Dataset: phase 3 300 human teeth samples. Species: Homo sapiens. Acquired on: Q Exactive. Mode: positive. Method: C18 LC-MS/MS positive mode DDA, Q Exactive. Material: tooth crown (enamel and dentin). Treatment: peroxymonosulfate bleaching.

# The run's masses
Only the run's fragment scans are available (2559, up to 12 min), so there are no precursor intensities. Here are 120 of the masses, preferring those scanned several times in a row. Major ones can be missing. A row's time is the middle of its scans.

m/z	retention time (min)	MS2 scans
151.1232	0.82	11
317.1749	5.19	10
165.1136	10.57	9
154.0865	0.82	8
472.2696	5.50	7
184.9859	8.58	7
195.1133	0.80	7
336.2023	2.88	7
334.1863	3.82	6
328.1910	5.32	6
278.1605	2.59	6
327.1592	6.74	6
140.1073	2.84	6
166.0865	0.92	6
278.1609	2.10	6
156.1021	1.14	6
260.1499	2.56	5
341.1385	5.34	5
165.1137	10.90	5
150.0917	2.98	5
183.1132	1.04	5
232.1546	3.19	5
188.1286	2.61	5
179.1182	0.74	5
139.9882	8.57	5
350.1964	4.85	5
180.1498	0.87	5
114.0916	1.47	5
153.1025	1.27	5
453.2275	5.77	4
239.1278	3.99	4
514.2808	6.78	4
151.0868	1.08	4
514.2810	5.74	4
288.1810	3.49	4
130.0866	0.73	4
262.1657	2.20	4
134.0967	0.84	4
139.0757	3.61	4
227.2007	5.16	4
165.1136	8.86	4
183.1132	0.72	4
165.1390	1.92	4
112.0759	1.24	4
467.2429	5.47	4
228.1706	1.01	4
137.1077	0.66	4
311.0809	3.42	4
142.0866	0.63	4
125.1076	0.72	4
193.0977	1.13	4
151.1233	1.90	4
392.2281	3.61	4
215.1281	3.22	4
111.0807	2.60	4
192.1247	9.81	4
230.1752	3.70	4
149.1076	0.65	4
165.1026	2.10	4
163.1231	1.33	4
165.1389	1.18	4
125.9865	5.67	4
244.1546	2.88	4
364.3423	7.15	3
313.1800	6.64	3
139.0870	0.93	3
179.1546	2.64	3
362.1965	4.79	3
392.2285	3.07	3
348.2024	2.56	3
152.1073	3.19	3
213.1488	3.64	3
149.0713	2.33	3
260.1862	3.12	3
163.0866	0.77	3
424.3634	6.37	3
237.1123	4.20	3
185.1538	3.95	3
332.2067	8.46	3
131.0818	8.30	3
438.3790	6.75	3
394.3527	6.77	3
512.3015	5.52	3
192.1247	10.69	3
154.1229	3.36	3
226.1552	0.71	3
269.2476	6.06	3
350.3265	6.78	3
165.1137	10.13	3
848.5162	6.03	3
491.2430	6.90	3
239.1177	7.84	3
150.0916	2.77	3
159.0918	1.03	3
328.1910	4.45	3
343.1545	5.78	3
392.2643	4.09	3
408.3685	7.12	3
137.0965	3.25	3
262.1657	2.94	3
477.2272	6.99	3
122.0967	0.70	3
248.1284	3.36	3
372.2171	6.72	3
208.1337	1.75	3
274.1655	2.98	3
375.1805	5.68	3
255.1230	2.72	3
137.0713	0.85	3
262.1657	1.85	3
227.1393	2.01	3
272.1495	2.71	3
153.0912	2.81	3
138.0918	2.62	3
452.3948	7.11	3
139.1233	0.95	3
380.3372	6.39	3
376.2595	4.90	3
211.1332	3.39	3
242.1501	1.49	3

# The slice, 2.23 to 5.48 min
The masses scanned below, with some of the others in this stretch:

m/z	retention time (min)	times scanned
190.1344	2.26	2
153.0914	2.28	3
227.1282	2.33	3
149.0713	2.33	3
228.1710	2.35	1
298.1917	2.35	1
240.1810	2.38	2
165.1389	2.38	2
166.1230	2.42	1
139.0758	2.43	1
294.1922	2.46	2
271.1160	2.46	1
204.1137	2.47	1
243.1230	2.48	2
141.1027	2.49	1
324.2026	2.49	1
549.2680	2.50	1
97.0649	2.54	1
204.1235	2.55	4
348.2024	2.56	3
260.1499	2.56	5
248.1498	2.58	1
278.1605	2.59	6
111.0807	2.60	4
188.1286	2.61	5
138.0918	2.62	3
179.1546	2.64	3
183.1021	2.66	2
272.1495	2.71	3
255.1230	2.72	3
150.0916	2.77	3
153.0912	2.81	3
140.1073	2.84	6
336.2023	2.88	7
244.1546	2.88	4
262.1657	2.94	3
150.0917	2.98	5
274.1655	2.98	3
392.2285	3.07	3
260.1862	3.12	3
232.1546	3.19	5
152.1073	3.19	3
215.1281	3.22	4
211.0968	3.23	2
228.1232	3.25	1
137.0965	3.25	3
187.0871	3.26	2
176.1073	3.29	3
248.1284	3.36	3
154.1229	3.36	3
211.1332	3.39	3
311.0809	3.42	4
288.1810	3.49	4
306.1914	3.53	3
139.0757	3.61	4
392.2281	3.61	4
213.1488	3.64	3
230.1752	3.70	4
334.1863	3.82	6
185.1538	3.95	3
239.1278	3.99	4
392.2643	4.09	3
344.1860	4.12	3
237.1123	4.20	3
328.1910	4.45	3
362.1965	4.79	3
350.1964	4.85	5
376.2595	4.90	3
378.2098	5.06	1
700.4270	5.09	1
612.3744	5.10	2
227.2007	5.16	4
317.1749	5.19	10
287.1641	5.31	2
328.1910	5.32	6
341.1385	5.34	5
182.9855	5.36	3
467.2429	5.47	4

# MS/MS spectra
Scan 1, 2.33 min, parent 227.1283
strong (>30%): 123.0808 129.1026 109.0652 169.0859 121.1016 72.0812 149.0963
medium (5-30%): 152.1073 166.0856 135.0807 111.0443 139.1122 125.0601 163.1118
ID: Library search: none. No formula scored well. Precursor loses CH2O2 + H2O to 163.1118. Fragments with one fitting formula: 152.1073 C9H14NO+, 149.0963 C10H13O+, 139.1122 C9H15O+, 135.0807 C9H11O+, 125.0601 C7H9O2+, 121.1016 C9H13+, 111.0443 C6H7O2+, 109.0652 C7H9O+, 72.0812 C4H10N+.

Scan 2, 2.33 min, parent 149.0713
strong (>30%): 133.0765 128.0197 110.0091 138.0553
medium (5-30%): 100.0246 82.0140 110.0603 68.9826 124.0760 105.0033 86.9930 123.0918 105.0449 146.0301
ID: Composition C8H9N2O+; not identified further. This scan alone may not settle the call. Much of the strong signal is not assigned to this ion.

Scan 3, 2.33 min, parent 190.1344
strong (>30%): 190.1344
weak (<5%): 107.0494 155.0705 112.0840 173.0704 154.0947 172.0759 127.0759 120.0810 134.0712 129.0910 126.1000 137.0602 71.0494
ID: Ion formula probably C11H16N3+. This scan alone may not settle the call.

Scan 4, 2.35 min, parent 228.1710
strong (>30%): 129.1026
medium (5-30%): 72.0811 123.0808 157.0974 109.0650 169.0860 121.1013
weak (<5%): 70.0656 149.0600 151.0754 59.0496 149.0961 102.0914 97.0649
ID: Ion formula probably C11H22N3O2+. Class: Carboxylic acids and derivatives.
Annotated peaks:
  157.0974 C7H13N2O2+ (C4H9N lost)
  129.1026 C6H13N2O+ (C5H9NO lost)
  121.1013 C9H13+
  109.0650 C7H9O+
  72.0811 C4H10N+
  70.0656 C4H8N+
  59.0496 C3H7O+

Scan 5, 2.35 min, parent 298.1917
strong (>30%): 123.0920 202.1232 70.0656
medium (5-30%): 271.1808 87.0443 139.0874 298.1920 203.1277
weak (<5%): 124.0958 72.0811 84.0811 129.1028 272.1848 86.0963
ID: Ion formula probably C18H24N3O+.
Annotated peaks:
  298.1920 precursor
  271.1808 C17H23N2O+ (HCN lost)
  202.1232 C13H16NO+ (C5H8N2 lost)
  139.0874 C7H11N2O+
  70.0656 C4H8N+

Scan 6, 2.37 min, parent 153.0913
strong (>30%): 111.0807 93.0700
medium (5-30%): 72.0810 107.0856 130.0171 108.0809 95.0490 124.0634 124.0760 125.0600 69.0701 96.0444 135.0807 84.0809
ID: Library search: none. No formula scored well. Precursor loses C2H4 to 125.0600, C2H2O to 111.0807, CH2O2 to 107.0856, C2H4O2 to 93.0700. Fragments with one fitting formula: 135.0807 C9H11O+, 125.0600 C7H9O2+, 124.0760 C7H10NO+, 111.0807 C7H11O+, 108.0809 C7H10N+, 107.0856 C8H11+, 93.0700 C7H9+, 84.0809 C5H10N+, 72.0810 C4H10N+, 69.0701 C5H9+.

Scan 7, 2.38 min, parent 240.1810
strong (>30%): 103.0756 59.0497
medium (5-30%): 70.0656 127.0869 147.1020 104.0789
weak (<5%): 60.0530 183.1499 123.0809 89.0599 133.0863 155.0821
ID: [M+NH4]+ of C10H22O5, probably Tetraglyme, COCCOCCOCCOCCOC. Class: Organooxygen compounds.
Structure candidates for C10H22O5 [M+NH4]+, most likely first:
  Tetraglyme, COCCOCCOCCOCCOC: 0.82
  none of these: 0.18
Annotated peaks:
  147.1020 C7H15O3+ (piece *CCOCCOCCOC)
  103.0756 C5H11O2+ (piece *CCOCCOC)
  59.0497 C3H7O+

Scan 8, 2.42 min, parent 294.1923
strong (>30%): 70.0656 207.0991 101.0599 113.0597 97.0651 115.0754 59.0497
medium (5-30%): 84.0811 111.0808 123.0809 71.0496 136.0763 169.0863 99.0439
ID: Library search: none. No formula scored well. Fragments with one fitting formula: 115.0754 C6H11O2+, 101.0599 C5H9O2+, 84.0811 C5H10N+, 71.0496 C4H7O+, 70.0656 C4H8N+, 59.0497 C3H7O+.

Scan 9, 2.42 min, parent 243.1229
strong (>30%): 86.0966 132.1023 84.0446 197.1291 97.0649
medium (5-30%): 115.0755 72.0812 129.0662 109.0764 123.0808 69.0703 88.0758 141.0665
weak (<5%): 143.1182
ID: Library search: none. No formula scored well. Precursor loses C6H10O4 to 97.0649. Fragments with one fitting formula: 132.1023 C6H14NO2+, 115.0755 C6H11O2+, 109.0764 C6H9N2+, 97.0649 C6H9O+, 88.0758 C4H10NO+, 86.0966 C5H12N+, 84.0446 C4H6NO+, 72.0812 C4H10N+, 69.0703 C5H9+.

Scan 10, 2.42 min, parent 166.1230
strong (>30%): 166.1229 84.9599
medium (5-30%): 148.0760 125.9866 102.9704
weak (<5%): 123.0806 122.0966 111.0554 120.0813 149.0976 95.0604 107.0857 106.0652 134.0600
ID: Ion formula probably C10H16NO+. The call may need more than this one scan.

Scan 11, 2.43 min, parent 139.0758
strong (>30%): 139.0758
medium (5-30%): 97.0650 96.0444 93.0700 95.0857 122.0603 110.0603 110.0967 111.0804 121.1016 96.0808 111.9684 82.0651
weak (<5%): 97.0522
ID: Composition C8H11O2+; not identified further.

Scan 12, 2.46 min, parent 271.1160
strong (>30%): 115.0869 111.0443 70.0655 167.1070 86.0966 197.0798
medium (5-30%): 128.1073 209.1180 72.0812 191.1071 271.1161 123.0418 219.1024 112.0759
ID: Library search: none. No formula scored well. Fragments with one fitting formula: 128.1073 C7H14NO+, 115.0869 C5H11N2O+, 112.0759 C6H10NO+, 111.0443 C6H7O2+, 86.0966 C5H12N+, 72.0812 C4H10N+, 70.0655 C4H8N+.

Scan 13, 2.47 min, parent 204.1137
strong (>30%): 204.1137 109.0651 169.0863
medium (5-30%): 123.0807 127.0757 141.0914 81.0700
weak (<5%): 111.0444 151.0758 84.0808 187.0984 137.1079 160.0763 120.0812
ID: Ion formula probably C11H14N3O+. This scan alone may not settle the call.
Annotated peaks:
  204.1137 precursor
  160.0763 C10H10NO+ (CH4N2 lost)
  137.1079 C8H13N2+ (C3HNO lost)
  120.0812 C8H10N+ (C3H4N2O lost)
  109.0651 C7H9O+ (C4H5N3 lost)
  84.0808 C5H10N+
  81.0700 C6H9+

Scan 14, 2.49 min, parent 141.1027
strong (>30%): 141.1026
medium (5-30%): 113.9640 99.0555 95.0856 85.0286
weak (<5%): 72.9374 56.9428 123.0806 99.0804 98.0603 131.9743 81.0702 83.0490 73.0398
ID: Likely formula C7H12N2O ([M+H]+, ion C7H13N2O+).

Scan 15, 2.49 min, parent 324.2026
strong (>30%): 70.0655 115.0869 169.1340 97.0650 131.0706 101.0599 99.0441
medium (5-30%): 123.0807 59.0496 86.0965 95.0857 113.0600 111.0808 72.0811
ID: Ion formula probably C14H30NO7+. This scan alone may not settle the call.
Annotated peaks:
  131.0706 C6H11O3+
  113.0600 C6H9O2+
  111.0808 C7H11O+
  101.0599 C5H9O2+
  99.0441 C5H7O2+
  97.0650 C6H9O+
  95.0857 C7H11+
  59.0496 C3H7O+

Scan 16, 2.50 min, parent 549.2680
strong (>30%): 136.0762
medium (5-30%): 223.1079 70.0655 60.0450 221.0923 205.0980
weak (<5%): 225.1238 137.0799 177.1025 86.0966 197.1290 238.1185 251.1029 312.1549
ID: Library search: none. No formula scored well. Fragments with one fitting formula: 136.0762 C8H10NO+, 70.0655 C4H8N+, 60.0450 C2H6NO+.

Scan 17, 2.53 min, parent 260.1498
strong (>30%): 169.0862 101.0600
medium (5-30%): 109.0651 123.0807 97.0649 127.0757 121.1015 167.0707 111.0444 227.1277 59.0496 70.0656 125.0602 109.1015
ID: Likely formula C12H18O5 ([M+NH4]+, ion C12H22NO5+).
Annotated peaks:
  169.0862 C9H13O3+ (C3H9NO2 lost)
  167.0707 C9H11O3+
  127.0757 C7H11O2+
  125.0602 C7H9O2+
  121.1015 C9H13+
  111.0444 C6H7O2+
  109.1015 C8H13+
  109.0651 C7H9O+
  101.0600 C5H9O2+
  97.0649 C6H9O+
  59.0496 C3H7O+

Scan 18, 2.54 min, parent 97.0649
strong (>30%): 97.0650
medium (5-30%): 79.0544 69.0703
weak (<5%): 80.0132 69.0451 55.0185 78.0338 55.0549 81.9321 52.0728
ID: Likely formula C6H8O ([M+H]+, ion C6H9O+).
Structure candidates for C6H8O [M+H]+, most likely first:
  2-cyclohexen-1-one, O=C1C=CCCC1: 0.13
  3-methyl-2-cyclopenten-1-one, CC1=CC(=O)CC1: 0.11
  CC1=CCCC1=O: 0.06
  none of these: 0.70
Annotated peaks:
  97.0650 precursor
  79.0544 C6H7+ (H2O lost)
  69.0703 C5H9+ (CO lost)
  55.0549 C4H7+ (C2H2O lost)
  55.0185 C3H3O+ (C3H6 lost)

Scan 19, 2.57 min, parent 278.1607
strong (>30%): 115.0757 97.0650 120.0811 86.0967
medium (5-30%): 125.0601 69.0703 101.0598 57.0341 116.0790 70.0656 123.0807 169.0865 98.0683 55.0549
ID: Composition C12H24NO6+; not identified further. This scan alone may not settle the call.
Annotated peaks:
  169.0865 C9H13O3+
  125.0601 C7H9O2+
  115.0757 C6H11O2+
  101.0598 C5H9O2+
  97.0650 C6H9O+
  69.0703 C5H9+
  57.0341 C3H5O+
  55.0549 C4H7+

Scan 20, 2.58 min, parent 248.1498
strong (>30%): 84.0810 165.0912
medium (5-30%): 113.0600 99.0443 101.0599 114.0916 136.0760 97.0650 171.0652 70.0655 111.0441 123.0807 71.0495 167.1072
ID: Ion formula probably C11H22NO5+.
Annotated peaks:
  171.0652 C8H11O4+
  167.1072 C10H15O2+
  165.0912 C10H13O2+
  113.0600 C6H9O2+
  111.0441 C6H7O2+
  101.0599 C5H9O2+
  99.0443 C5H7O2+
  97.0650 C6H9O+
  71.0495 C4H7O+

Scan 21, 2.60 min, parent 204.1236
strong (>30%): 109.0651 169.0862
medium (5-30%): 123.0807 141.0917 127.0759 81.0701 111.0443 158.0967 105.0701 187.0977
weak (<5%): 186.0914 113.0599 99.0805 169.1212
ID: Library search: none. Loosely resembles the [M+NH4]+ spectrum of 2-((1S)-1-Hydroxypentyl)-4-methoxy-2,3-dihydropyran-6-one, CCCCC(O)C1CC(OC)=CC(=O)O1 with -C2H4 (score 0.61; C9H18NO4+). Tentative formulas, best first: C9H18NO4+, score 0.89. Assuming C9H18NO4+: fragments: 187.0977 C9H15O4+, 169.0862 C9H13O3+, 141.0917 C8H13O2+, 127.0759 C7H11O2+, 113.0599 C6H9O2+, 111.0443 C6H7O2+, 109.0651 C7H9O+, 105.0701 C8H9+, 99.0805 C6H11O+, 81.0701 C6H9+. Precursor loses H2O + NH3 to 169.0862.

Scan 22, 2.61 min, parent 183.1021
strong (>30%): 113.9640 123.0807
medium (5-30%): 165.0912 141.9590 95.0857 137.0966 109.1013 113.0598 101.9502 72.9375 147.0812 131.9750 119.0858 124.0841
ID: Likely formula C10H14O3 ([M+H]+, ion C10H15O3+).
Annotated peaks:
  165.0912 C10H13O2+ (H2O lost)
  147.0812 C10H11O+ (2 H2O lost)
  137.0966 C9H13O+ (CH2O2 lost)
  119.0858 C9H11+ (CH2O2 + H2O lost)
  113.0598 C6H9O2+ (C4H6O lost)
  109.1013 C8H13+ (C2H2O3 lost)
  95.0857 C7H11+ (C3H4O3 lost)

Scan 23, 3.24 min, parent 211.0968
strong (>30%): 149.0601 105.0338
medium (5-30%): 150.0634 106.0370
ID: [M+H]+ of C11H14O4, probably 2-(2-Hydroxyethoxy)ethyl benzoate, O=C(OCCOCCO)c1ccccc1. Class: Benzene and substituted derivatives.
Structure candidates for C11H14O4 [M+H]+, most likely first:
  2-(2-Hydroxyethoxy)ethyl benzoate, O=C(OCCOCCO)c1ccccc1: 0.76
  none of these: 0.24
Annotated peaks:
  149.0601 C9H9O2+ (piece *CCOC(=O)c1ccccc1)
  105.0338 C7H5O+ benzoyl

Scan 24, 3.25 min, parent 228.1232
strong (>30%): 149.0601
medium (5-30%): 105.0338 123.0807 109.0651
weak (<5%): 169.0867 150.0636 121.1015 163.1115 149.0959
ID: Appears at about the same time as scan 23, and together they fit one molecule, C11H14O4, as [M+H]+ there and [M+NH4]+ here. [M+NH4]+ of C11H14O4, probably 2-(2-Hydroxyethoxy)ethyl benzoate, O=C(OCCOCCO)c1ccccc1. Class: Benzene and substituted derivatives.
Structure candidates for C11H14O4 [M+NH4]+, most likely first:
  2-(2-Hydroxyethoxy)ethyl benzoate, O=C(OCCOCCO)c1ccccc1: 0.80
  none of these: 0.20
Annotated peaks:
  169.0867 C9H13O3+ (C2H5NO lost)
  149.0601 C9H9O2+ (piece *CCOC(=O)c1ccccc1)
  109.0651 C7H9O+
  105.0338 C7H5O+ benzoyl

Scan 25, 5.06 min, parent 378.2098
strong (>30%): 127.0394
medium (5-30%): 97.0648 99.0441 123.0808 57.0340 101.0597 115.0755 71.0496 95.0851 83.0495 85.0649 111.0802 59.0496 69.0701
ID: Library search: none. Tentative formulas, best first: C21H32NO3S+, score 0.66. Top candidate: [M+H]+ of C21H31NO3S. Assuming C21H32NO3S+: assigned product ions: 127.0394 C6H7O3+, 115.0755 C6H11O2+, 111.0802 C7H11O+, 101.0597 C5H9O2+, 99.0441 C5H7O2+, 97.0648 C6H9O+, 95.0851 C7H11+, 85.0649 C5H9O+, 83.0495 C5H7O+, 71.0496 C4H7O+, 69.0701 C5H9+, 59.0496 C3H7O+, 57.0340 C3H5O+.

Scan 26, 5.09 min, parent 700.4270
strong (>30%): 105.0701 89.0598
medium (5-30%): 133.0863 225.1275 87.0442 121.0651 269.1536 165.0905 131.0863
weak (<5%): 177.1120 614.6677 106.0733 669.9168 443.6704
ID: Likely formula C36H58O12 ([M+NH4]+, ion C36H62NO12+).
Structure candidates for C36H58O12 [M+NH4]+, most likely first:
  CC(c1ccccc1)c1ccc(OCCOCCOCCOCCOCCOCCOCCOCCOCCOCCOCCO)cc1 (in silico): 0.09
  OCCOCCOCCOCCOCCOCCOCCOCCOCCOCCOCCOc1ccc(CCc2ccccc2)cc1 (in silico): 0.04
  none of these: 0.87
Annotated peaks:
  269.1536 C18H21O2+
  225.1275 C16H17O+
  177.1120 C8H17O4+
  165.0905 C10H13O2+
  133.0863 C6H13O3+
  131.0863 C10H11+
  121.0651 C8H9O+
  105.0701 C8H9+
  89.0598 C4H9O2+
  87.0442 C4H7O2+

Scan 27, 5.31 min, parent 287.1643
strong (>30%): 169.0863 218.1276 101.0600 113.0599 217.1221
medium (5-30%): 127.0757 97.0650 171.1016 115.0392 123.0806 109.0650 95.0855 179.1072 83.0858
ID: Ion formula probably C18H23O3+.
Annotated peaks:
  217.1221 C14H17O2+ (C4H6O lost)
  179.1072 C11H15O2+
  171.1016 C9H15O3+
  169.0863 C9H13O3+
  127.0757 C7H11O2+
  115.0392 C5H7O3+
  113.0599 C6H9O2+
  109.0650 C7H9O+
  101.0600 C5H9O2+
  97.0650 C6H9O+
  95.0855 C7H11+
  83.0858 C6H11+

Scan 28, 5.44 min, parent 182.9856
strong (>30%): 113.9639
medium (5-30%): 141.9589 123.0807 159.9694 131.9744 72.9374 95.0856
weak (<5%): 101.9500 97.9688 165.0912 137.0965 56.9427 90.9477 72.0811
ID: Likely inorganic or metal-containing ion.

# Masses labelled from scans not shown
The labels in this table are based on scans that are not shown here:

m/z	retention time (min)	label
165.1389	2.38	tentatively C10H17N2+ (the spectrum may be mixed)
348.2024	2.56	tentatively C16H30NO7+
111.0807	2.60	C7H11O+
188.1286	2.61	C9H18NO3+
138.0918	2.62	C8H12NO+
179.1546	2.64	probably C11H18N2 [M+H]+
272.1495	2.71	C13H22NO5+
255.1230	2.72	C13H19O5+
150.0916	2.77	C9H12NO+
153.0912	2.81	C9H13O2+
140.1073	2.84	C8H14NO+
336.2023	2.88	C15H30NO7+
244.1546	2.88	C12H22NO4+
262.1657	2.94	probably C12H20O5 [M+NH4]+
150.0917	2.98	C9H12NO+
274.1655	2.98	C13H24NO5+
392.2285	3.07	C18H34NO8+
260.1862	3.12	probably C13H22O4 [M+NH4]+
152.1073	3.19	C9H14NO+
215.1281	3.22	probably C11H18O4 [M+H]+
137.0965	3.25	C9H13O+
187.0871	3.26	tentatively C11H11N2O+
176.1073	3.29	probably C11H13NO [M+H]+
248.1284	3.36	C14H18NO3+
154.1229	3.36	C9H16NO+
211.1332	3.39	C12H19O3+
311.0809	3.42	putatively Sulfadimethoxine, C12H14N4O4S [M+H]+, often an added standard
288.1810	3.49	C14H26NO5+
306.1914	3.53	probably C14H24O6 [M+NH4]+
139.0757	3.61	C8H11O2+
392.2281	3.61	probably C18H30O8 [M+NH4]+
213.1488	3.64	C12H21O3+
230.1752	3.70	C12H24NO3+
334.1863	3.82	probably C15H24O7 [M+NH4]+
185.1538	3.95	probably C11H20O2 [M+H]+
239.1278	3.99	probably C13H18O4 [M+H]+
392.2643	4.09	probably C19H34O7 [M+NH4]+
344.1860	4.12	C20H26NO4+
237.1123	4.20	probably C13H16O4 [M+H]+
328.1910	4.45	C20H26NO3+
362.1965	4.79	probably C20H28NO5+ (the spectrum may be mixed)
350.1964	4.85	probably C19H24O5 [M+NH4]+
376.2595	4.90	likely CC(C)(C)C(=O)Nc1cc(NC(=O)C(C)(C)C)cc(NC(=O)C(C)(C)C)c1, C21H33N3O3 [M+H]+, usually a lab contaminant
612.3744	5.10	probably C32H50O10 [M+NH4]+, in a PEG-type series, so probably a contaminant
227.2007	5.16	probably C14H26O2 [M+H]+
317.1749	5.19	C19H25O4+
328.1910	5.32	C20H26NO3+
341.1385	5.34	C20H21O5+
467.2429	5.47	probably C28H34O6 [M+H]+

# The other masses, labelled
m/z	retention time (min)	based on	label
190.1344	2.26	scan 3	tentatively C11H16N3+
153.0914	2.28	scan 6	unassigned
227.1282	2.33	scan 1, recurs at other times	unassigned (perhaps background, or a peak's tail)
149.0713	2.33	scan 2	probably C8H9N2O+ (the spectrum may be mixed)
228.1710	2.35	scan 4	tentatively C11H22N3O2+
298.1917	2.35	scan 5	tentatively C18H24N3O+
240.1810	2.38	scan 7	likely Tetraglyme, C10H22O5 [M+NH4]+, usually a lab contaminant
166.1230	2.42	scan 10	tentatively C10H16NO+
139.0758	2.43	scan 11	probably C8H11O2+
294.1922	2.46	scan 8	unassigned
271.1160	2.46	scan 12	unassigned
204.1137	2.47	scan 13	tentatively C11H14N3O+
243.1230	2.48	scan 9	unassigned
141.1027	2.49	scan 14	probably C7H12N2O [M+H]+
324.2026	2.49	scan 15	tentatively C14H30NO7+
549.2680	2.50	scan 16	unassigned
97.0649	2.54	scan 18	probably C6H8O [M+H]+
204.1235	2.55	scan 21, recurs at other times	unassigned (perhaps background, or a peak's tail)
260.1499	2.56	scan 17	probably C12H18O5 [M+NH4]+
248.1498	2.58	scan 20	tentatively C11H22NO5+
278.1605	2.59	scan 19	probably C12H24NO6+
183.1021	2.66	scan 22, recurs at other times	probably C10H14O3 [M+H]+ (perhaps background, or a peak's tail)
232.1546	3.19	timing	probably [M+NH4]+ of the molecule that gives 215.1281 (C11H18O4)
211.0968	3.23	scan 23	likely 2-(2-Hydroxyethoxy)ethyl benzoate, C11H14O4 [M+H]+, usually a lab contaminant
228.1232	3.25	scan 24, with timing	probably [M+NH4]+ of the molecule that gives 211.0968 (likely 2-(2-Hydroxyethoxy)ethyl benzoate), usually a lab contaminant
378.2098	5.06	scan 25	unassigned
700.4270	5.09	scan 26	probably C36H58O12 [M+NH4]+, in a PEG-type series, so probably a contaminant
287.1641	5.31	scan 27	tentatively C18H23O3+
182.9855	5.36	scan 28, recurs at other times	probably an inorganic or metal-containing ion (perhaps background, or a peak's tail)

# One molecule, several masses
- At 3.22 min, 2 masses probably come from one molecule, C11H18O4: 215.1281 [M+H]+ and 232.1546 [M+NH4]+.
- At 3.23 min, 2 masses probably come from one molecule, likely 2-(2-Hydroxyethoxy)ethyl benzoate (C11H14O4), usually a lab contaminant: 211.0968 [M+H]+ and 228.1232 [M+NH4]+.